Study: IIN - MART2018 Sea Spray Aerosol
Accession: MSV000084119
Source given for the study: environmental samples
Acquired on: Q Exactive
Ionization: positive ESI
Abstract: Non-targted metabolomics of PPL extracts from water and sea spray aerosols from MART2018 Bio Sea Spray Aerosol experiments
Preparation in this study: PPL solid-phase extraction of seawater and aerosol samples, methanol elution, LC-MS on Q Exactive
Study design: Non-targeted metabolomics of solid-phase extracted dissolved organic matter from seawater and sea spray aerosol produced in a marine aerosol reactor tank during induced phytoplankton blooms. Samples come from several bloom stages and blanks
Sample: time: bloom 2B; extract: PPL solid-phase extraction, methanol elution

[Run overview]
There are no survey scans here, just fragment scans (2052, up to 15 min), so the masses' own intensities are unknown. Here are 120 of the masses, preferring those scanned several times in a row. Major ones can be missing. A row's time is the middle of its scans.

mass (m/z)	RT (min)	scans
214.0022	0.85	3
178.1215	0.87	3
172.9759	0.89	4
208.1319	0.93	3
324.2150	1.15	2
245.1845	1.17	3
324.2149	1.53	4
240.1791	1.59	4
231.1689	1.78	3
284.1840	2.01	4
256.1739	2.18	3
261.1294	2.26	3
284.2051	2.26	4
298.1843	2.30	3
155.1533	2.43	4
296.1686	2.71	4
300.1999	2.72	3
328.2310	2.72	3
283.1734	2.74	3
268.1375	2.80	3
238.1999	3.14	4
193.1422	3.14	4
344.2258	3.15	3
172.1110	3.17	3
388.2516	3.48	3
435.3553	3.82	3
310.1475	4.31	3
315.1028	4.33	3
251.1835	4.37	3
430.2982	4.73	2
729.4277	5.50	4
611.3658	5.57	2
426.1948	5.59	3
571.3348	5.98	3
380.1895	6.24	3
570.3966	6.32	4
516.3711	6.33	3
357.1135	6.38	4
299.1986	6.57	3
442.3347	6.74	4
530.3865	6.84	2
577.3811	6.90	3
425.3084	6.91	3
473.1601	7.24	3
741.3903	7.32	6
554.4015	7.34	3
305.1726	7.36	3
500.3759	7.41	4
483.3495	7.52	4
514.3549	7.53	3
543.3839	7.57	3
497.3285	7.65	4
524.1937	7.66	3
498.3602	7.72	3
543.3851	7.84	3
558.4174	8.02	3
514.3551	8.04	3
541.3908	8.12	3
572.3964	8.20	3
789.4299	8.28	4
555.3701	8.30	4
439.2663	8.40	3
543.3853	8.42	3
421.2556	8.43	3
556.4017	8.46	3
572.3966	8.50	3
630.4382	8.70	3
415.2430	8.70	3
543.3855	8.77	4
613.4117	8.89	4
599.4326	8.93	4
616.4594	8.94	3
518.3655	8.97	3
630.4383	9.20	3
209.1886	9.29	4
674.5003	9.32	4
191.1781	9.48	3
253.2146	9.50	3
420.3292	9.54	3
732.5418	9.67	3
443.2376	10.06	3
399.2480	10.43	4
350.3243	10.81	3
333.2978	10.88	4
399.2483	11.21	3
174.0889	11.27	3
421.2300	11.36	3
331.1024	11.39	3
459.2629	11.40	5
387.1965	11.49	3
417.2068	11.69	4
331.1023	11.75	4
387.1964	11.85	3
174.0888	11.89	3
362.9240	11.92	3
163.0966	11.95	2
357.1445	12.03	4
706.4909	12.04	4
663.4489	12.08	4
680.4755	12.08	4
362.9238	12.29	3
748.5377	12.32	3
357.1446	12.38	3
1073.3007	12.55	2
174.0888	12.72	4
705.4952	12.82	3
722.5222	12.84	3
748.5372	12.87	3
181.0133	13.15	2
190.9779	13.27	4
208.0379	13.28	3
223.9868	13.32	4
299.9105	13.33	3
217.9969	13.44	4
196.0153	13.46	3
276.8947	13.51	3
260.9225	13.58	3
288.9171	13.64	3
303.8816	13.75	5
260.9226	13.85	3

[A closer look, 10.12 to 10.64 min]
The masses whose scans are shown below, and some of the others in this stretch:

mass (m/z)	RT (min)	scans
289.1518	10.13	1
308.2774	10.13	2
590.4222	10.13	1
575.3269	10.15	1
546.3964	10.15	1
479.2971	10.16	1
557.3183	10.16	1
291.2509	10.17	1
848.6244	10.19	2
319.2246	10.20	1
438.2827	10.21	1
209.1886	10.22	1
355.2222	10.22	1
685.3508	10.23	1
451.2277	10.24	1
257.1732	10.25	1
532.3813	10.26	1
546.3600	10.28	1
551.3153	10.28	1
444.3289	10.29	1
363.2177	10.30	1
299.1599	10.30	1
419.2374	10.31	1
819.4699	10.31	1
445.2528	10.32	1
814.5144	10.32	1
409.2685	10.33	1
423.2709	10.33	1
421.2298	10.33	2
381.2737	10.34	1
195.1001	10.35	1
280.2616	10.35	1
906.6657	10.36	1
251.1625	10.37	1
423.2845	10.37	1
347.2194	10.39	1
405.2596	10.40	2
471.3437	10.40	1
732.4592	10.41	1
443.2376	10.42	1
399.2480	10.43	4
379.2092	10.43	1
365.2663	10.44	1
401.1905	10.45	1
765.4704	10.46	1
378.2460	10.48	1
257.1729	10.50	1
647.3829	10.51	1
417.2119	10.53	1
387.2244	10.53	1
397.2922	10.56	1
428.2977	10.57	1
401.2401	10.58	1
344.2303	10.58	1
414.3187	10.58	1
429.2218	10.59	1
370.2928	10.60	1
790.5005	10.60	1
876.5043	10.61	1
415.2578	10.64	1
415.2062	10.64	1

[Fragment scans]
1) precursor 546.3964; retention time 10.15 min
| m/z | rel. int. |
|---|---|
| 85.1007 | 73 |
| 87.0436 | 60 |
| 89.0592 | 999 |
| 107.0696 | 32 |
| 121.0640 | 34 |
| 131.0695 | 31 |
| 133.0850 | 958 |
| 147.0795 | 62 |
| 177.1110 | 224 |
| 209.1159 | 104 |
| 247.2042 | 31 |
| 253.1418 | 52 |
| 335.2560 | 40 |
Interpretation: C29H56NO8+; most likely C29H52O8 as [M+NH4]+. No structure assigned. Likely class: Benzene and substituted derivatives.
Possible structures for C29H52O8 [M+NH4]+ (probability): CCCCCCC(C)(C)c1ccc(OCCOCCOCCOCCOCCOCCOCCO)cc1 (31%); CCCCCCCCCc1ccc(OCCOCCOCCOCCOCCOCCOCCO)cc1 (23%); none of these (46%)
Peak formulas, by exact mass: 253.1418 = C14H21O4+; 209.1159 = C12H17O3+; 147.0795 = C10H11O+; 87.0436 = C4H7O2+; 85.1007 = C6H13+

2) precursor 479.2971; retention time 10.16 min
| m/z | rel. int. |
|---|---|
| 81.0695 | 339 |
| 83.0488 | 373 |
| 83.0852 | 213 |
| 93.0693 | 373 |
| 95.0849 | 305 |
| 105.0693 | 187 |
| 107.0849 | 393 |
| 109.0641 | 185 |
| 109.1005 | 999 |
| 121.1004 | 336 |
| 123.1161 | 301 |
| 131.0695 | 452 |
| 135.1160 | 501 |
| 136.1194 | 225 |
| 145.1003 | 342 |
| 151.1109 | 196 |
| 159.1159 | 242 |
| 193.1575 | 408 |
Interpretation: Composition C27H43O7+; not identified further.
Peak formulas, by exact mass: 193.1575 = C13H21O+; 159.1159 = C12H15+; 151.1109 = C10H15O+; 145.1003 = C11H13+; 135.1160 = C10H15+; 131.0695 = C6H11O3+; 123.1161 = C9H15+; 121.1004 = C9H13+; 109.1005 = C8H13+; 109.0641 = C7H9O+; 107.0849 = C8H11+; 105.0693 = C8H9+; 95.0849 = C7H11+; 93.0693 = C7H9+; 83.0852 = C6H11+; 83.0488 = C5H7O+; 81.0695 = C6H9+

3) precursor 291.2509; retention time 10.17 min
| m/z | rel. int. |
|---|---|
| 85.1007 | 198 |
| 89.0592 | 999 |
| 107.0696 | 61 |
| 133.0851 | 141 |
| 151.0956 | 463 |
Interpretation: C16H35O4+; most likely C16H34O4 as [M+H]+. No structure assigned. Likely class: Organooxygen compounds.
Peak formulas, by exact mass: 151.0956 = C6H15O4+ (loss of C10H20); 107.0696 = C4H11O3+ (loss of C12H24O); 85.1007 = C6H13+

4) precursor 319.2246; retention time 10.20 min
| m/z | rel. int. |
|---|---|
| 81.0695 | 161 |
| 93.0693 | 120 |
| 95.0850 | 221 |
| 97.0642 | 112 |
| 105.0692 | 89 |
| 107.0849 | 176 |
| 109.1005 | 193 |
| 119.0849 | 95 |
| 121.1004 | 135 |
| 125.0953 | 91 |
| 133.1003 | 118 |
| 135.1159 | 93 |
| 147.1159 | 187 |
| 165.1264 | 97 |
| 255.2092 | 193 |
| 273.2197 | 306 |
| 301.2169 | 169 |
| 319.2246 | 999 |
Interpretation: Composition C20H31O3+; not identified further. Likely class: Prenol lipids.
Peak formulas, by exact mass: 319.2246 = C20H31O3+ precursor; 273.2197 = C19H29O+ (loss of CH2O2); 255.2092 = C19H27+ (loss of CH2O2 + H2O); 165.1264 = C11H17O+ (loss of C9H14O2); 147.1159 = C11H15+ (loss of C9H16O3); 135.1159 = C10H15+ (loss of C10H16O3); 133.1003 = C10H13+ (loss of C10H18O3); 125.0953 = C8H13O+ (loss of C12H18O2); 121.1004 = C9H13+ (loss of C11H18O3); 119.0849 = C9H11+; 109.1005 = C8H13+; 107.0849 = C8H11+; 105.0692 = C8H9+; 97.0642 = C6H9O+; 95.0850 = C7H11+; 93.0693 = C7H9+; 81.0695 = C6H9+

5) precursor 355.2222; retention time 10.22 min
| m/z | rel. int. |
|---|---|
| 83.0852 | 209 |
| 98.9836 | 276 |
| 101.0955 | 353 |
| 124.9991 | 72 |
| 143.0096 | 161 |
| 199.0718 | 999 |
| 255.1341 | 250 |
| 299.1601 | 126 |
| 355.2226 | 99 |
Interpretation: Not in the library, but it fragments like Bis(2-butoxyethyl) hydrogen phosphate (CCCCOCCOP(=O)(O)OCCOCCCC) offset by +56.0626 = +C4H8. (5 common, 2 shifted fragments) So [M+H]+ of C16H35O6P. The scaffold is a hypothesis.
Peak formulas, by exact mass: 355.2226 = C16H36O6P+ precursor; 299.1601 = C12H28O6P+ (loss of C4H8); 255.1341 = C10H24O5P+ (loss of C6H12O); 199.0718 = C6H16O5P+ (loss of C10H20O); 143.0096 = C2H8O5P+; 101.0955 = C6H13O+; 98.9836 = H4O4P+; 83.0852 = C6H11+

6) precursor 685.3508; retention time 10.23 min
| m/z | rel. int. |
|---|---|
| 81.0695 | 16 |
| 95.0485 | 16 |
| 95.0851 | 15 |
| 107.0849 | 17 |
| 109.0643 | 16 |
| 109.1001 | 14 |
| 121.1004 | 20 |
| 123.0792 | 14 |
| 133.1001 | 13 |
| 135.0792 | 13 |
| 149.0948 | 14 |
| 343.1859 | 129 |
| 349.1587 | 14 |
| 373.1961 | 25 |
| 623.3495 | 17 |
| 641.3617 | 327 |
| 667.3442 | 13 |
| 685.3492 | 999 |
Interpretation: C36H54NaO11+; most likely C36H54O11 as [M+Na]+. No structure assigned.
Peak formulas, by exact mass: 685.3492 = C36H54NaO11+ precursor; 641.3617 = C35H54NaO9+ (loss of CO2); 623.3495 = C35H52NaO8+ (loss of CH2O3); 373.1961 = C20H30NaO5+; 349.1587 = C17H26NaO6+; 343.1859 = C19H28NaO4+; 149.0948 = C10H13O+; 123.0792 = C8H11O+; 121.1004 = C9H13+; 109.1001 = C8H13+; 109.0643 = C7H9O+; 107.0849 = C8H11+; 95.0851 = C7H11+; 95.0485 = C6H7O+; 81.0695 = C6H9+

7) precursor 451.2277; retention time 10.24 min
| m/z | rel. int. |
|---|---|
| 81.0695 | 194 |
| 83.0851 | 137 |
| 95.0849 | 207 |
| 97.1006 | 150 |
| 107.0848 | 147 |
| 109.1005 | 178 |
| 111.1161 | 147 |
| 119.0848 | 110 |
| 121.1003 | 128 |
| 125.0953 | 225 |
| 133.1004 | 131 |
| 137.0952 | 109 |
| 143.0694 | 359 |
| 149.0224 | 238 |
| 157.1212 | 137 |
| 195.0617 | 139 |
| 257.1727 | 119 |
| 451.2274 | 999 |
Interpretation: Best ion formula, uncertain: C22H36NaO8+. Another ion of the same compound would help confirm this.
Peak formulas, by exact mass: 451.2274 = C22H36NaO8+ precursor; 257.1727 = C14H25O4+ (loss of C8H11NaO4); 195.0617 = C8H12NaO4+; 157.1212 = C9H17O2+; 149.0224 = C8H5O3+; 143.0694 = C7H11O3+; 137.0952 = C9H13O+; 133.1004 = C10H13+; 125.0953 = C8H13O+; 121.1003 = C9H13+; 119.0848 = C9H11+; 111.1161 = C8H15+; 109.1005 = C8H13+; 107.0848 = C8H11+; 97.1006 = C7H13+; 95.0849 = C7H11+; 83.0851 = C6H11+; 81.0695 = C6H9+

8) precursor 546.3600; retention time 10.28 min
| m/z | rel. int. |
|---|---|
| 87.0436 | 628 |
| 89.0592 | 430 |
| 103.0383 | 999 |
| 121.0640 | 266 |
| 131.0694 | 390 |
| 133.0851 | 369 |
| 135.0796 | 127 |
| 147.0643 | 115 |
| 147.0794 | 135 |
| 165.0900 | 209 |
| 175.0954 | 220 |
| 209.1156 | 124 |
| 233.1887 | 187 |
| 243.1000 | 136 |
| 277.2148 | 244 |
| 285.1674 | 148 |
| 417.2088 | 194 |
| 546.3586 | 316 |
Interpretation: C28H52NO9+; most likely C28H48O9 as [M+NH4]+. No structure assigned.
Possible structures for C28H48O9 [M+NH4]+ (probability): CC(C)(C)CC(C)(C)c1ccc(OCCOCCOCCOCCOCCOCCOCC(=O)O)cc1 (in silico) (22%); CCCCCCCCc1ccc(OCCOCCOCCOCCOCCOCCOCC(=O)O)cc1 (6%); none of these (72%)
Peak formulas, by exact mass: 546.3586 = C28H52NO9+ precursor; 417.2088 = C20H33O9+ (loss of C8H19N); 285.1674 = C15H25O5+; 277.2148 = C18H29O2+; 243.1000 = C15H15O3+; 233.1887 = C16H25O+; 209.1156 = C12H17O3+; 175.0954 = C8H15O4+; 165.0900 = C10H13O2+; 147.0794 = C10H11O+; 147.0643 = C6H11O4+; 135.0796 = C9H11O+; 133.0851 = C6H13O3+; 131.0694 = C6H11O3+; 121.0640 = C8H9O+; 103.0383 = C4H7O3+; 89.0592 = C4H9O2+; 87.0436 = C4H7O2+

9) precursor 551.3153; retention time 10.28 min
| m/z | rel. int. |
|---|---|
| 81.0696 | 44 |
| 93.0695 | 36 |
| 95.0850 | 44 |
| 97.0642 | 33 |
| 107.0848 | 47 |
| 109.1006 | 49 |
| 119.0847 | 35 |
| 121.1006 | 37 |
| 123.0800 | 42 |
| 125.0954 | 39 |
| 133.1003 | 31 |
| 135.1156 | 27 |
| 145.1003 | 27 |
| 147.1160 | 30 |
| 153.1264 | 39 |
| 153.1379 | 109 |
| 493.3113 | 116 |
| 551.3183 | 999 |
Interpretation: Elutes with scan 8, and together they fit one molecule, C28H48O9, as [M+NH4]+ there and [M+Na]+ here. So this ion is probably C28H48NaO9+.
Peak formulas, by exact mass: 551.3183 = C28H48NaO9+ precursor; 153.1264 = C10H17O+; 147.1160 = C11H15+; 145.1003 = C11H13+; 135.1156 = C10H15+; 133.1003 = C10H13+; 125.0954 = C8H13O+; 123.0800 = C8H11O+; 121.1006 = C9H13+; 119.0847 = C9H11+; 109.1006 = C8H13+; 107.0848 = C8H11+; 97.0642 = C6H9O+; 95.0850 = C7H11+; 93.0695 = C7H9+; 81.0696 = C6H9+

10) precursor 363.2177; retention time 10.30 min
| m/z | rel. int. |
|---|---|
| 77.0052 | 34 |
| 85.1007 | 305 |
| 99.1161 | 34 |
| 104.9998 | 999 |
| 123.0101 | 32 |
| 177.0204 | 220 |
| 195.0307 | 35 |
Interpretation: C18H35O5S+; most likely C18H34O5S as [M+H]+. No structure assigned.
Possible structures for C18H34O5S [M+H]+ (probability): CCCCCCCCCCCCOC(=O)CCS(=O)CCC(=O)O (in silico) (12%); none of these (88%)
Peak formulas, by exact mass: 177.0204 = C6H9O4S+ (loss of C12H26O); 104.9998 = C3H5O2S+; 85.1007 = C6H13+

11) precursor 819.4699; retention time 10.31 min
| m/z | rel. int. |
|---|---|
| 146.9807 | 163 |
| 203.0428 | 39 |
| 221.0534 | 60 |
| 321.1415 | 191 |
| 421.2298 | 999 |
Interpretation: Composition C36H78NaO14P2+; not identified further. Likely class: Organic phosphoric acids and derivatives.
Peak formulas, by exact mass: 421.2298 = C18H39NaO7P+; 321.1415 = C12H27NaO6P+; 221.0534 = C6H15NaO5P+

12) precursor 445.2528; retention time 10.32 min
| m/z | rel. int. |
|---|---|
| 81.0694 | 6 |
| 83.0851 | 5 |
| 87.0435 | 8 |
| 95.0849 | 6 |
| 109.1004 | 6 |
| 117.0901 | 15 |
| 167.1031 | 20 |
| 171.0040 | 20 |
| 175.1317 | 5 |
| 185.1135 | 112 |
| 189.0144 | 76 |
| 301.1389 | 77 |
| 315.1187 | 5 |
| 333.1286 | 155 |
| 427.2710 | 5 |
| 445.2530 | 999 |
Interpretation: C24H38NaO6+; most likely C24H38O6 as [M+Na]+. No structure assigned.
Peak formulas, by exact mass: 445.2530 = C24H38NaO6+ precursor; 333.1286 = C16H22NaO6+ (loss of C8H16); 301.1389 = C16H22NaO4+ (loss of C8H16O2); 189.0144 = C8H6NaO4+; 185.1135 = C8H18NaO3+; 167.1031 = C8H16NaO2+; 117.0901 = C6H13O2+; 109.1004 = C8H13+; 87.0435 = C4H7O2+; 81.0694 = C6H9+

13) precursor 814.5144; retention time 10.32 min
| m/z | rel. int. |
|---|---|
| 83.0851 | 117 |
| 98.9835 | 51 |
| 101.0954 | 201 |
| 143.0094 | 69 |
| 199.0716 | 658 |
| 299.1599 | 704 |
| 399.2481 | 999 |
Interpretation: [2M+NH4]+ of C18H39O7P, probably Tri(butoxyethyl)phosphate, CCCCOCCOP(=O)(OCCOCCCC)OCCOCCCC. Likely class: Organic phosphoric acids and derivatives. Another ion of the same compound would help confirm this.
Peak formulas, by exact mass: 399.2481 = C18H40O7P+; 299.1599 = C12H28O6P+ (*OP(=O)(OCCOCCCC)OCCOCCCC); 199.0716 = C6H16O5P+; 143.0094 = C2H8O5P+; 101.0954 = C6H13O+ (*CCOCCCC); 98.9835 = H4O4P+; 83.0851 = C6H11+

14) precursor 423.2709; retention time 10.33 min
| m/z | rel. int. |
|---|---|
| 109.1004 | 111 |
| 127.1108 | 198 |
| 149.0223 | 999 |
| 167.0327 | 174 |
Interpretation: Elutes with scan 12, and together they fit one molecule, C24H38O6, as [M+Na]+ there and [M+H]+ here. So this ion is probably C24H39O6+.
Peak formulas, by exact mass: 167.0327 = C8H7O4+; 149.0223 = C8H5O3+; 127.1108 = C8H15O+; 109.1004 = C8H13+

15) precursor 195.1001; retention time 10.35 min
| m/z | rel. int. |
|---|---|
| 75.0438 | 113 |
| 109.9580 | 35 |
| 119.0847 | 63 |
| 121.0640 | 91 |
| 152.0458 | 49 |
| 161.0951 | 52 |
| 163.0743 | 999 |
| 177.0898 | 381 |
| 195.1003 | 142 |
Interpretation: Composition C11H15O3+; not identified further.
Peak formulas, by exact mass: 195.1003 = C11H15O3+ precursor; 177.0898 = C11H13O2+ (loss of H2O); 163.0743 = C10H11O2+ (loss of CH4O); 121.0640 = C8H9O+ (loss of C3H6O2); 119.0847 = C9H11+ (loss of C2H4O3); 75.0438 = C3H7O2+ (loss of C8H8O)

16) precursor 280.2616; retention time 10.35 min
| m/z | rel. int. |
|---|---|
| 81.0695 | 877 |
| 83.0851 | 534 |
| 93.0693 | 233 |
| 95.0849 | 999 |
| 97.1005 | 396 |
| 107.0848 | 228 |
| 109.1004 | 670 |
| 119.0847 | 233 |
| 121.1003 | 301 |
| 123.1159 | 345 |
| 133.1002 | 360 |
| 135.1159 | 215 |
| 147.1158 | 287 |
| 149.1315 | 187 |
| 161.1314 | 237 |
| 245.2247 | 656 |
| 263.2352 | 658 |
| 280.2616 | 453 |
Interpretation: Composition C18H34NO+; not identified further. Likely class: Fatty Acyls.
Peak formulas, by exact mass: 280.2616 = C18H34NO+ precursor; 263.2352 = C18H31O+ (loss of NH3); 245.2247 = C18H29+ (loss of H2O + NH3); 149.1315 = C11H17+ (loss of C7H17NO); 147.1158 = C11H15+; 135.1159 = C10H15+ (loss of C8H19NO); 133.1002 = C10H13+; 123.1159 = C9H15+ (loss of C9H19NO); 121.1003 = C9H13+ (loss of C9H21NO); 119.0847 = C9H11+; 109.1004 = C8H13+ (loss of C10H21NO); 107.0848 = C8H11+ (loss of C10H23NO); 97.1005 = C7H13+ (loss of C11H21NO); 95.0849 = C7H11+ (loss of C11H23NO); 93.0693 = C7H9+ (loss of C11H25NO); 83.0851 = C6H11+ (loss of C12H23NO); 81.0695 = C6H9+ (loss of C12H25NO)

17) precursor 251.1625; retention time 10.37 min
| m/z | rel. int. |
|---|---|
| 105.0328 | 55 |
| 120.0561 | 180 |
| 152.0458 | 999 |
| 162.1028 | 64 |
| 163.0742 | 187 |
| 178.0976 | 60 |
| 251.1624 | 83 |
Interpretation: Composition C15H23O3+; not identified further.
Peak formulas, by exact mass: 251.1624 = C15H23O3+ precursor; 163.0742 = C10H11O2+ (loss of C5H12O); 152.0458 = C8H8O3+•; 120.0561 = C8H8O+•; 105.0328 = C7H5O+ (loss of C8H18O2)

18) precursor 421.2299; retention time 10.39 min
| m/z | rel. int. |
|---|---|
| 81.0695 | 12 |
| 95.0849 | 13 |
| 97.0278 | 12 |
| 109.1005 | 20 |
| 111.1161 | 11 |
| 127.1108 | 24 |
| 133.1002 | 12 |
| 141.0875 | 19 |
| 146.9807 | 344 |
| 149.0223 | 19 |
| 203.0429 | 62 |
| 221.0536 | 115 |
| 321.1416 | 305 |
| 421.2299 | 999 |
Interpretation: Composition C18H39NaO7P+; not identified further.
Peak formulas, by exact mass: 421.2299 = C18H39NaO7P+ precursor; 321.1416 = C12H27NaO6P+ (loss of C6H12O); 221.0536 = C6H15NaO5P+; 203.0429 = C6H13NaO4P+; 146.9807 = C2H5NaO4P+; 141.0875 = C6H14NaO2+; 127.1108 = C8H15O+; 109.1005 = C8H13+

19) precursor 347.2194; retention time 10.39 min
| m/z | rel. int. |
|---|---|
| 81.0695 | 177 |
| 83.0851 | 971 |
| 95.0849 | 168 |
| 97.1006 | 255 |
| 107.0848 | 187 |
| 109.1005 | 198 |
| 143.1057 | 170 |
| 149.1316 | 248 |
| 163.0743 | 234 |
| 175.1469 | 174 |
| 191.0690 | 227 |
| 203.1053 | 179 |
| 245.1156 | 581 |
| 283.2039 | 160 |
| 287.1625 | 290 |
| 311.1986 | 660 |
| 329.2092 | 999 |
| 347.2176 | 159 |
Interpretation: Composition C21H31O4+; not identified further.
Peak formulas, by exact mass: 347.2176 = C21H31O4+ precursor; 329.2092 = C21H29O3+ (loss of H2O); 311.1986 = C21H27O2+ (loss of 2 H2O); 287.1625 = C18H23O3+ (loss of C3H8O); 283.2039 = C20H27O+ (loss of CH2O2 + H2O); 245.1156 = C15H17O3+ (loss of C6H14O); 203.1053 = C13H15O2+ (loss of C8H16O2); 191.0690 = C11H11O3+ (loss of C10H20O); 175.1469 = C13H19+ (loss of C8H12O4); 163.0743 = C10H11O2+ (loss of C11H20O2); 149.1316 = C11H17+ (loss of C10H14O4); 143.1057 = C8H15O2+; 109.1005 = C8H13+; 107.0848 = C8H11+; 97.1006 = C7H13+; 95.0849 = C7H11+; 83.0851 = C6H11+; 81.0695 = C6H9+

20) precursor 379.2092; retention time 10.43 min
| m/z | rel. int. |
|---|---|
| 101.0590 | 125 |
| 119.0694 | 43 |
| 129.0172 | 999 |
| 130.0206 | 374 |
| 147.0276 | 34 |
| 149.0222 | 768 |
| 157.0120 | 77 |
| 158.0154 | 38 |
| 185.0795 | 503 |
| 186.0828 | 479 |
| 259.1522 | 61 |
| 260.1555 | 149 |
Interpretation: C21H31O6+; most likely C21H30O6 as [M+H]+. No structure assigned. Likely class: Benzene and substituted derivatives. Another ion of the same compound would help confirm this.
Peak formulas, by exact mass: 259.1522 = C13H23O5+ (loss of C8H8O); 185.0795 = C9H13O4+ (loss of C12H18O2); 157.0120 = C6H5O5+; 149.0222 = C8H5O3+; 129.0172 = C5H5O4+; 119.0694 = C5H11O3+; 101.0590 = C5H9O2+

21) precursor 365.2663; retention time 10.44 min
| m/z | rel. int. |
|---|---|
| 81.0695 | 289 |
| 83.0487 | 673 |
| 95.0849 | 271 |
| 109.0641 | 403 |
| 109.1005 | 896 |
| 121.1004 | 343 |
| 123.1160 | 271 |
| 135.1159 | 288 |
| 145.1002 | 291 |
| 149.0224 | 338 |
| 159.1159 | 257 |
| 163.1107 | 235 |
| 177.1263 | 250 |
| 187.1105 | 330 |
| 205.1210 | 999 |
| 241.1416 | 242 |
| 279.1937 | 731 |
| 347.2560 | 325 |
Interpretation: Composition C22H37O4+; not identified further.
Peak formulas, by exact mass: 347.2560 = C22H35O3+ (loss of H2O); 279.1937 = C17H27O3+ (loss of C5H10O); 241.1416 = C13H21O4+ (loss of C9H16); 205.1210 = C13H17O2+ (loss of C9H20O2); 187.1105 = C13H15O+; 177.1263 = C12H17O+ (loss of C10H20O3); 163.1107 = C11H15O+; 159.1159 = C12H15+; 149.0224 = C8H5O3+; 145.1002 = C11H13+; 135.1159 = C10H15+; 123.1160 = C9H15+; 121.1004 = C9H13+; 109.1005 = C8H13+; 109.0641 = C7H9O+; 95.0849 = C7H11+; 83.0487 = C5H7O+; 81.0695 = C6H9+

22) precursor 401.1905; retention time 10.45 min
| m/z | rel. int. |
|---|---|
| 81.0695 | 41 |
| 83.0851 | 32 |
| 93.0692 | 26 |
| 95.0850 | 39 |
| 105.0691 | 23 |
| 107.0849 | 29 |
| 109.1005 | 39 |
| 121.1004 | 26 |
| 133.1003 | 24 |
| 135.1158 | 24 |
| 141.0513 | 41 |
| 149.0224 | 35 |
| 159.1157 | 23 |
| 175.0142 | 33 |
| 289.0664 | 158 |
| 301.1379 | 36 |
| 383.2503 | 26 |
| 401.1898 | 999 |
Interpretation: Comes out with scan 20, and together they fit one molecule, C21H30O6, as [M+H]+ there and [M+Na]+ here. The ion is then C21H30NaO6+.
Peak formulas, by exact mass: 401.1898 = C21H30NaO6+ precursor; 301.1379 = C16H22NaO4+ (loss of C5H8O2); 289.0664 = C13H14NaO6+ (loss of C8H16); 159.1157 = C12H15+; 149.0224 = C8H5O3+; 141.0513 = C5H10NaO3+; 135.1158 = C10H15+; 133.1003 = C10H13+; 121.1004 = C9H13+; 109.1005 = C8H13+; 107.0849 = C8H11+; 105.0691 = C8H9+; 95.0850 = C7H11+; 93.0692 = C7H9+; 83.0851 = C6H11+; 81.0695 = C6H9+

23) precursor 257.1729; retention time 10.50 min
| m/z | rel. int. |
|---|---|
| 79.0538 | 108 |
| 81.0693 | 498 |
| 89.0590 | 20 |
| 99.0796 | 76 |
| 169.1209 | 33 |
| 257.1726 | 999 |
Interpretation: C14H25O4+; most likely C14H24O4 as [M+H]+. No structure assigned.
Peak formulas, by exact mass: 257.1726 = C14H25O4+ precursor; 169.1209 = C10H17O2+ (loss of C4H8O2); 99.0796 = C6H11O+ (loss of C8H14O3); 81.0693 = C6H9+ (loss of C8H16O4); 79.0538 = C6H7+ (loss of C8H18O4)

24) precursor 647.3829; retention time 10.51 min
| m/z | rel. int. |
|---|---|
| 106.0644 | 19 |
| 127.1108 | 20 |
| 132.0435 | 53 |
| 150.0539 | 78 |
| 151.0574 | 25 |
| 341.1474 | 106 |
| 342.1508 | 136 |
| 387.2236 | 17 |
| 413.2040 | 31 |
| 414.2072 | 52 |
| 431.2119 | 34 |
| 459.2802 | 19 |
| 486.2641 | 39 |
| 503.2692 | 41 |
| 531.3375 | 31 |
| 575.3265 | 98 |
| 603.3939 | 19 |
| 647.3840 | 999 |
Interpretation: Losses from the precursor: CO2 to 603.3939. By mass alone: 127.1108 C8H15O+, 106.0644 C7H8N+.

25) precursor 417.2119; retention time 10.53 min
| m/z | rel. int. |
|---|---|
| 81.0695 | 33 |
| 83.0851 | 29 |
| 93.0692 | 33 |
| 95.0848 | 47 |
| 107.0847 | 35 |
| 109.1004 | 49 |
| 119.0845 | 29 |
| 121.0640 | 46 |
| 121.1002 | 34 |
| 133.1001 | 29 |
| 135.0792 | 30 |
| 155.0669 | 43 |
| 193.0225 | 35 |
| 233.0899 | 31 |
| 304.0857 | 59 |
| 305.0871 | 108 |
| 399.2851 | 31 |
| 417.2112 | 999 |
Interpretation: By mass alone: 135.0792 C9H11O+, 133.1001 C10H13+, 121.1002 C9H13+, 121.0640 C8H9O+, 119.0845 C9H11+, 109.1004 C8H13+, 107.0847 C8H11+, 95.0848 C7H11+, 93.0692 C7H9+, 83.0851 C6H11+, 81.0695 C6H9+.

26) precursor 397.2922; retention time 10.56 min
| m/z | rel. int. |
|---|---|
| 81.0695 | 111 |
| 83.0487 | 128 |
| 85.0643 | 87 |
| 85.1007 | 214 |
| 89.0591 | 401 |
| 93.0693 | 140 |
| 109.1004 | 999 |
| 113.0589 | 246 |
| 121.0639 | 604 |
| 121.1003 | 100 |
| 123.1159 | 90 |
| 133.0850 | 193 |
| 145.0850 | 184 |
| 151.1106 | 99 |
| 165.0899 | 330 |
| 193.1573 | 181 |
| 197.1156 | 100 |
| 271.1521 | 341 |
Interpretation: C23H41O5+; most likely C23H40O5 as [M+H]+. No structure assigned.
Possible structures for C23H40O5 [M+H]+ (probability): nonoxynol 4, CCCCCCCCCc1ccc(OCCOCCOCCOCCO)cc1 (22%); none of these (78%)
Peak formulas, by exact mass: 271.1521 = C14H23O5+ (loss of C9H18); 197.1156 = C11H17O3+; 193.1573 = C13H21O+; 165.0899 = C10H13O2+; 151.1106 = C10H15O+; 145.0850 = C7H13O3+; 123.1159 = C9H15+; 121.1003 = C9H13+; 121.0639 = C8H9O+; 113.0589 = C6H9O2+; 109.1004 = C8H13+; 93.0693 = C7H9+; 85.1007 = C6H13+; 85.0643 = C5H9O+; 83.0487 = C5H7O+; 81.0695 = C6H9+

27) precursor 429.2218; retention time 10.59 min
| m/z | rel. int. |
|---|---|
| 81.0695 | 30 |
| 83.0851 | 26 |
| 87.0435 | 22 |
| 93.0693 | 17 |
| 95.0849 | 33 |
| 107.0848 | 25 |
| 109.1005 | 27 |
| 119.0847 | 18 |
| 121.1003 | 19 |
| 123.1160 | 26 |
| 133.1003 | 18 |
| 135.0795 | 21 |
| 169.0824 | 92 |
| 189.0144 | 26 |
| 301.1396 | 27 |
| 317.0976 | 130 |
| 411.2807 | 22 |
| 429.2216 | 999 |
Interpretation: C23H34NaO6+; most likely C23H34O6 as [M+Na]+. No structure assigned.
Peak formulas, by exact mass: 429.2216 = C23H34NaO6+ precursor; 317.0976 = C15H18NaO6+ (loss of C8H16); 301.1396 = C16H22NaO4+ (loss of C7H12O2); 189.0144 = C8H6NaO4+; 169.0824 = C7H14NaO3+; 135.0795 = C9H11O+; 133.1003 = C10H13+; 123.1160 = C9H15+; 121.1003 = C9H13+; 119.0847 = C9H11+; 109.1005 = C8H13+; 107.0848 = C8H11+; 95.0849 = C7H11+; 93.0693 = C7H9+; 87.0435 = C4H7O2+; 83.0851 = C6H11+; 81.0695 = C6H9+

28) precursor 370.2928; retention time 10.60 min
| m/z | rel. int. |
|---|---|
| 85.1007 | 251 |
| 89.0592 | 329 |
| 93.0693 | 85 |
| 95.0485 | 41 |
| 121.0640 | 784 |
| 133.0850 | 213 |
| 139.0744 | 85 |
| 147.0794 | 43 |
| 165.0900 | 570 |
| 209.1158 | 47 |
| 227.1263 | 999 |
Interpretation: C21H40NO4+; most likely C21H36O4 as [M+NH4]+. No structure assigned. Likely class: Phenol ethers.
Possible structures for C21H36O4 [M+NH4]+ (probability): CCCCCCC(C)(C)c1ccc(OCCOCCOCCO)cc1 (29%); none of these (71%)
Peak formulas, by exact mass: 227.1263 = C12H19O4+ (loss of C9H21N); 165.0900 = C10H13O2+; 147.0794 = C10H11O+; 139.0744 = C8H11O2+; 121.0640 = C8H9O+; 95.0485 = C6H7O+; 93.0693 = C7H9+; 85.1007 = C6H13+

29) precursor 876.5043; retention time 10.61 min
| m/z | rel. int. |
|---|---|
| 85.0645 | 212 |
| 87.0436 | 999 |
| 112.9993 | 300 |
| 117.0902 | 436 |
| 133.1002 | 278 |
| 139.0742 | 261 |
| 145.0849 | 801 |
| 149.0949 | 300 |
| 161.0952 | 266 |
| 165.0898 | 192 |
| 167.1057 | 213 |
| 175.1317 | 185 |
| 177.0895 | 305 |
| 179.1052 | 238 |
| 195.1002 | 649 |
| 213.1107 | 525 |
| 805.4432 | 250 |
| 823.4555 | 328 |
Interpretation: C47H74NO14+; most likely C47H70O14 as [M+NH4]+. No structure assigned.
Peak formulas, by exact mass: 823.4555 = C47H67O12+ (loss of 2 H2O + NH3); 213.1107 = C11H17O4+; 195.1002 = C11H15O3+; 179.1052 = C11H15O2+; 177.0895 = C11H13O2+; 175.1317 = C9H19O3+; 167.1057 = C10H15O2+; 165.0898 = C10H13O2+; 161.0952 = C11H13O+; 149.0949 = C10H13O+; 145.0849 = C7H13O3+; 139.0742 = C8H11O2+; 133.1002 = C10H13+; 117.0902 = C6H13O2+; 87.0436 = C4H7O2+; 85.0645 = C5H9O+

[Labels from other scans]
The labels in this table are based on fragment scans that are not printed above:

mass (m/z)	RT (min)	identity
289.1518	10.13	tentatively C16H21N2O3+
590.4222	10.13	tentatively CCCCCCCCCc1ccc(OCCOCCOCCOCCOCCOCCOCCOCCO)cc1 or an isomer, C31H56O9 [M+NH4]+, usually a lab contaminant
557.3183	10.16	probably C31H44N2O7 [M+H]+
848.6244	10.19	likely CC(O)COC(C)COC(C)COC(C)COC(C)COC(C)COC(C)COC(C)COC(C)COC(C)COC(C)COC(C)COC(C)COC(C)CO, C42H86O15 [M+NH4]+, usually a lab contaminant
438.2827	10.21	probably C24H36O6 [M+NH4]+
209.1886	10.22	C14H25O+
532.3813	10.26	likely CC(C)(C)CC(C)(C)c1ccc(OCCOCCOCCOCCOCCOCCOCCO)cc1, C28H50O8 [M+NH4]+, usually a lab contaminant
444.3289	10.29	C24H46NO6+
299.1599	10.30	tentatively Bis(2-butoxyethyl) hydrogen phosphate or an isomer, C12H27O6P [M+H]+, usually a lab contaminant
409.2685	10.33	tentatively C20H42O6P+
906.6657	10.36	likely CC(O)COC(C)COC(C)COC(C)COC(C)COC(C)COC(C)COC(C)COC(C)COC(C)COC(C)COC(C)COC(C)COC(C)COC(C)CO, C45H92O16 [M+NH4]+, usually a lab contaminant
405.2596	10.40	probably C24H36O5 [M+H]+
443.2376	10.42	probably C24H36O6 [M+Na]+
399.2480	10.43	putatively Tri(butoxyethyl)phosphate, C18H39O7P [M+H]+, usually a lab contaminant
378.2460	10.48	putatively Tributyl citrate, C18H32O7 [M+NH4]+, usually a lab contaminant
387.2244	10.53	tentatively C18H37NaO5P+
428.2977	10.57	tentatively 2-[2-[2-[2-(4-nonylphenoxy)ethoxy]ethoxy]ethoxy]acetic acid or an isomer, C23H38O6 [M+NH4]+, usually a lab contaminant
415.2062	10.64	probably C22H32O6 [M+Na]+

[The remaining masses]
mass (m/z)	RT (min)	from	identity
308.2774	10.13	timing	probably [M+NH4]+ of the molecule that gives 291.2509 (C16H34O4)
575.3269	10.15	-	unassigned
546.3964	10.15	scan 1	probably C29H52O8 [M+NH4]+
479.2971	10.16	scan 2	C27H43O7+
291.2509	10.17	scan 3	probably C16H34O4 [M+H]+
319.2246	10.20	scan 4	C20H31O3+
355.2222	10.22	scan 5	probably C16H35O6P [M+H]+
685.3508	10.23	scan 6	probably C36H54O11 [M+Na]+
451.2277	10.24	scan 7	tentatively C22H36NaO8+
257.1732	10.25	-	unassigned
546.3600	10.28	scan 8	probably C28H48O9 [M+NH4]+
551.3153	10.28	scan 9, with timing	probably [M+Na]+ of the molecule that gives 546.3600 (C28H48O9)
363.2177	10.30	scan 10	probably C18H34O5S [M+H]+
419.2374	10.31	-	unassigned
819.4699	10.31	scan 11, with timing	probably [2M+Na]+ of the molecule that gives 814.5144 (likely Tri(butoxyethyl)phosphate), usually a lab contaminant
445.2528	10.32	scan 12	probably C24H38O6 [M+Na]+
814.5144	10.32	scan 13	likely Tri(butoxyethyl)phosphate, C18H39O7P [2M+NH4]+, usually a lab contaminant
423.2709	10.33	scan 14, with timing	probably [M+H]+ of the molecule that gives 445.2528 (C24H38O6)
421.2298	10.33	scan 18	C18H39NaO7P+
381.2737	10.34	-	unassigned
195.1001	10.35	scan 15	C11H15O3+
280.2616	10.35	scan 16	C18H34NO+
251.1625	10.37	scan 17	C15H23O3+
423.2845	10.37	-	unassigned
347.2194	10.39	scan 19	C21H31O4+
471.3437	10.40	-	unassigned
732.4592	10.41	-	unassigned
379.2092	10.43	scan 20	probably C21H30O6 [M+H]+
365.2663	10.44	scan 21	C22H37O4+
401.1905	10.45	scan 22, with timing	probably [M+Na]+ of the molecule that gives 379.2092 (C21H30O6)
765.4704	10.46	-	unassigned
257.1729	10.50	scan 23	probably C14H24O4 [M+H]+
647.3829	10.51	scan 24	unassigned
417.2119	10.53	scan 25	unassigned
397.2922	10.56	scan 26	probably C23H40O5 [M+H]+
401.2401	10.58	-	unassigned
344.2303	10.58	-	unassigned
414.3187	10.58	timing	probably [M+NH4]+ of the molecule that gives 397.2922 (C23H40O5)
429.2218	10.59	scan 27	probably C23H34O6 [M+Na]+
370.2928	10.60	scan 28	probably C21H36O4 [M+NH4]+
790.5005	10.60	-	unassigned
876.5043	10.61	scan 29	probably C47H70O14 [M+NH4]+
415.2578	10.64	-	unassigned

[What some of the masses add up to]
- At 10.17 min, 2 masses probably come from one molecule, C16H34O4: 291.2509 [M+H]+ and 308.2774 [M+NH4]+.
- At 10.28 min, 2 masses probably come from one molecule, C28H48O9: 546.3600 [M+NH4]+ and 551.3153 [M+Na]+.
- At 10.32 min, 2 masses probably come from one molecule, C24H38O6: 445.2528 [M+Na]+ and 423.2709 [M+H]+.
- At 10.32 min, 2 masses probably come from one molecule, likely Tri(butoxyethyl)phosphate (C18H39O7P), usually a lab contaminant: 814.5144 [2M+NH4]+ and 819.4699 [2M+Na]+.
- At 10.43 min, 2 masses probably come from one molecule, C21H30O6: 379.2092 [M+H]+ and 401.1905 [M+Na]+.
- At 10.56 min, 2 masses probably come from one molecule, C23H40O5: 397.2922 [M+H]+ and 414.3187 [M+NH4]+.